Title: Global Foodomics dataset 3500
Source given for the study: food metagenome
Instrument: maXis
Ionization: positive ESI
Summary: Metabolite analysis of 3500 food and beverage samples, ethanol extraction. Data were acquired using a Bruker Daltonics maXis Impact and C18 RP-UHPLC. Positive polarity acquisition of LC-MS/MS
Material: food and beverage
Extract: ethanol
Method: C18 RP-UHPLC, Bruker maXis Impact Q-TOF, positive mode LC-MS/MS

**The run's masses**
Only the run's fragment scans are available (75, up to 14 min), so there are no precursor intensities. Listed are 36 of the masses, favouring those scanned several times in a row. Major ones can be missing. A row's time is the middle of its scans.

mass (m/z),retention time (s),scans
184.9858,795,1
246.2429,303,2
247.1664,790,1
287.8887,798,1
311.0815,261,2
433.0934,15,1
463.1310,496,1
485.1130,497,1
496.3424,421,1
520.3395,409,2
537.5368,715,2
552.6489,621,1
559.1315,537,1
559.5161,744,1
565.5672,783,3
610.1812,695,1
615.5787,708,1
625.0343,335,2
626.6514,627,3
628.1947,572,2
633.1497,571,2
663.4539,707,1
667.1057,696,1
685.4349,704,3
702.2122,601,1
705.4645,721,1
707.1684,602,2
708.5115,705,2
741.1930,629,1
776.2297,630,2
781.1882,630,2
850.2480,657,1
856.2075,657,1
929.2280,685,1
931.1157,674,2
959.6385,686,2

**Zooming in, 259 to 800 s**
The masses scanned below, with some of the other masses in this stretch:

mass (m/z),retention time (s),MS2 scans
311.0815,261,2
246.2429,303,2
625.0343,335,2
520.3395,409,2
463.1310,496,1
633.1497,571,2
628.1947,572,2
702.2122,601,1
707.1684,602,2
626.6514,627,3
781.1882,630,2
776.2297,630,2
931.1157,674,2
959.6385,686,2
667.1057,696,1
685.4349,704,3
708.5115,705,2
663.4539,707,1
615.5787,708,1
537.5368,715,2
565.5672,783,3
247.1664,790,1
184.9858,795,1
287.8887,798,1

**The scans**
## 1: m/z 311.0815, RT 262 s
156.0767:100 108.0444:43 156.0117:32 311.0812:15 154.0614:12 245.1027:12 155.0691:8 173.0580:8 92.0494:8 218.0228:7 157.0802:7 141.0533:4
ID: Likely Sulfadimethoxine, COc1cc(NS(=O)(=O)c2ccc(N)cc2)nc(OC)n1 (C12H14N4O4S, [M+H]+). Likely class: Benzene and substituted derivatives.
Peak formulas, by exact mass:
311.0812 C12H15N4O4S+ (precursor)
245.1027 C12H13N4O2+ (H2O2S lost)
218.0228 C6H8N3O4S+ from *S(=O)(=O)Nc1cc(OC)nc(OC)n1
156.0767 C6H10N3O2+ from *Nc1cc(OC)nc(OC)n1
156.0117 C6H6NO2S+ from *S(=O)(=O)c1ccc(N)cc1
154.0614 C6H8N3O2+ from *Nc1cc(OC)nc(OC)n1
108.0444 C6H6NO+
92.0494 C6H6N+ from *c1ccc(N)cc1
Ranked candidates for C12H14N4O4S [M+H]+:
Sulfadimethoxine, COc1cc(NS(=O)(=O)c2ccc(N)cc2)nc(OC)n1, p=0.79
sulphamoprine, COc1cc(OC)nc(NS(=O)(=O)c2ccc(N)cc2)n1, p=0.09
Sulfadoxine, COc1ncnc(NS(=O)(=O)c2ccc(N)cc2)c1OC, p=0.05
not listed, p=0.07

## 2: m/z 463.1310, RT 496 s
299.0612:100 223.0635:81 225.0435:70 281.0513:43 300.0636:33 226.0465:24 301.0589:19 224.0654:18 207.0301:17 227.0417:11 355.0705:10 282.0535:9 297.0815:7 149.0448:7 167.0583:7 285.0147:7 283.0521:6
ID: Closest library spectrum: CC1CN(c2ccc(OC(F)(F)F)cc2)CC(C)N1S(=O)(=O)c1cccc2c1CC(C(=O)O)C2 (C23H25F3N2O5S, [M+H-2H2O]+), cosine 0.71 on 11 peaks; too weak to name it. No formula scored well.

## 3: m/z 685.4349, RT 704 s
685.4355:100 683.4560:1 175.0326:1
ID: The ion is C42H63NaO4P+. This ion alone may not settle the call.

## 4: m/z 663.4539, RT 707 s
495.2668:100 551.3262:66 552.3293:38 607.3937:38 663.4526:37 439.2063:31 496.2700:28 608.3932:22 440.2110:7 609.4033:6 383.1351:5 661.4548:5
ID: Level 2: Tris(2,4-di-tert-butylphenyl)phosphate | C42H63O4P | [M+H]+ | O(c1ccc(C(C)(C)C)cc1C(C)(C)C)P(=O)(Oc1ccc(C(C)(C)C)cc1C(C)(C)C)Oc1ccc(C(C)(C)C)cc1C(C)(C)C.
Peak formulas, by exact mass:
663.4526 C42H64O4P+ (precursor)
609.4033 C38H58O4P+ (C4H6 lost)
607.3937 C38H56O4P+ (C4H8 lost)
551.3262 C34H48O4P+ (C8H16 lost)
495.2668 C30H40O4P+ (C12H24 lost)

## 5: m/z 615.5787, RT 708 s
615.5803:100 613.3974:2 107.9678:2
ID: Best ion formula, uncertain: C38H76N2NaO2+. This scan alone may not settle the call.

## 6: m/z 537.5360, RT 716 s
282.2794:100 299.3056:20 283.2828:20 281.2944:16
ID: Tentatively N-[2-(hexadecanoylamino)ethyl]hexadecanamide, CCCCCCCCCCCCCCCC(=O)NCCNC(=O)CCCCCCCCCCCCCCC or a related isomer (C34H68N2O2, [M+H]+).
Peak formulas, by exact mass:
299.3056 C18H39N2O+
282.2794 C18H36NO+
281.2944 C18H37N2+

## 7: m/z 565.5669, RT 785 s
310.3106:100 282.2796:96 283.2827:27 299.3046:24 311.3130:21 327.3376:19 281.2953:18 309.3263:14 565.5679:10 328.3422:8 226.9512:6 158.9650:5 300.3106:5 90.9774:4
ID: Tentatively N-[2-(hexadecanoylamino)ethyl]octadecanamide, CCCCCCCCCCCCCCCCCC(=O)NCCNC(=O)CCCCCCCCCCCCCCC or a related isomer (C36H72N2O2, [M+H]+). Likely class: Fatty Acyls.
Peak formulas, by exact mass:
565.5679 C36H73N2O2+ (precursor)
327.3376 C20H43N2O+
310.3106 C20H40NO+
309.3263 C20H41N2+
299.3046 C18H39N2O+
282.2796 C18H36NO+
281.2953 C18H37N2+

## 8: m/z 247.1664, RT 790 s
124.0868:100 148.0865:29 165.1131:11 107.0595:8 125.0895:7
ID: Best ion formula, uncertain: C12H19N6+.
Peak formulas, by exact mass:
165.1131 C8H13N4+ (C4H6N2 lost)
148.0865 C8H10N3+ (C4H9N3 lost)
124.0868 C6H10N3+ (C6H9N3 lost)
107.0595 C6H7N2+ (C6H12N4 lost)

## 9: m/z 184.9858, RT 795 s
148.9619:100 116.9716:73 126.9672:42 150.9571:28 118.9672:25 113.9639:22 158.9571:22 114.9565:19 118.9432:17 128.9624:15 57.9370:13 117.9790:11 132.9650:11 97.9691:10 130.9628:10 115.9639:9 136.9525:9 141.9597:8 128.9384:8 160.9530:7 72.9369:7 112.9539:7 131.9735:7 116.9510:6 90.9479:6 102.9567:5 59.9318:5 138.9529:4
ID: Likely inorganic or metal-containing ion.

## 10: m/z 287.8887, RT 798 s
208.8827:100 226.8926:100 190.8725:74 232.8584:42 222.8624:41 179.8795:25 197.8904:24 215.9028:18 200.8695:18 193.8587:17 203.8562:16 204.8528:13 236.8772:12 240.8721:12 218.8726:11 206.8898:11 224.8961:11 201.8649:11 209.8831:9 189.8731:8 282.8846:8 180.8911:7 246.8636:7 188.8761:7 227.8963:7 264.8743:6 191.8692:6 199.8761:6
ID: Likely inorganic or metal-containing ion.

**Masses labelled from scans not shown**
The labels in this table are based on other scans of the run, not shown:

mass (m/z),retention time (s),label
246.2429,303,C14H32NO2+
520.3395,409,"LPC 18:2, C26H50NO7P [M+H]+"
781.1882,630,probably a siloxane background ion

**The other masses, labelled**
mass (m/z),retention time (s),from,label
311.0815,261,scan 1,"likely Sulfadimethoxine, C12H14N4O4S [M+H]+, often an added standard"
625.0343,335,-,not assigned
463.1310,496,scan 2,not assigned
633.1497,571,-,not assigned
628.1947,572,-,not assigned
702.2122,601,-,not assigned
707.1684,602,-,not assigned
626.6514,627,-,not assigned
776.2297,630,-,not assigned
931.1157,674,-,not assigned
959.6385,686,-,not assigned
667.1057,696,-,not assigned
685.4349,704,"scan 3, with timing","probably [M+Na]+ of the molecule that gives 663.4539 (putatively Tris(2,4-di-tert-butylphenyl)phosphate), usually a lab contaminant"
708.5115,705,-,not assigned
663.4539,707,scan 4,"putatively Tris(2,4-di-tert-butylphenyl)phosphate, C42H63O4P [M+H]+, usually a lab contaminant"
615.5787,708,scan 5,tentatively C38H76N2NaO2+
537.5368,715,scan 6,"tentatively N-[2-(hexadecanoylamino)ethyl]hexadecanamide or an isomer, C34H68N2O2 [M+H]+, usually a lab contaminant"
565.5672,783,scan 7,"tentatively N-[2-(hexadecanoylamino)ethyl]octadecanamide or an isomer, C36H72N2O2 [M+H]+, usually a lab contaminant"
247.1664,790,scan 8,tentatively C12H19N6+
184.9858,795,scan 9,probably an inorganic or metal-containing ion
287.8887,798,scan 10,probably an inorganic or metal-containing ion

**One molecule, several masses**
- At 707 s, 2 masses probably come from one molecule, putatively Tris(2,4-di-tert-butylphenyl)phosphate (C42H63O4P), usually a lab contaminant: 663.4539 [M+H]+ and 685.4349 [M+Na]+.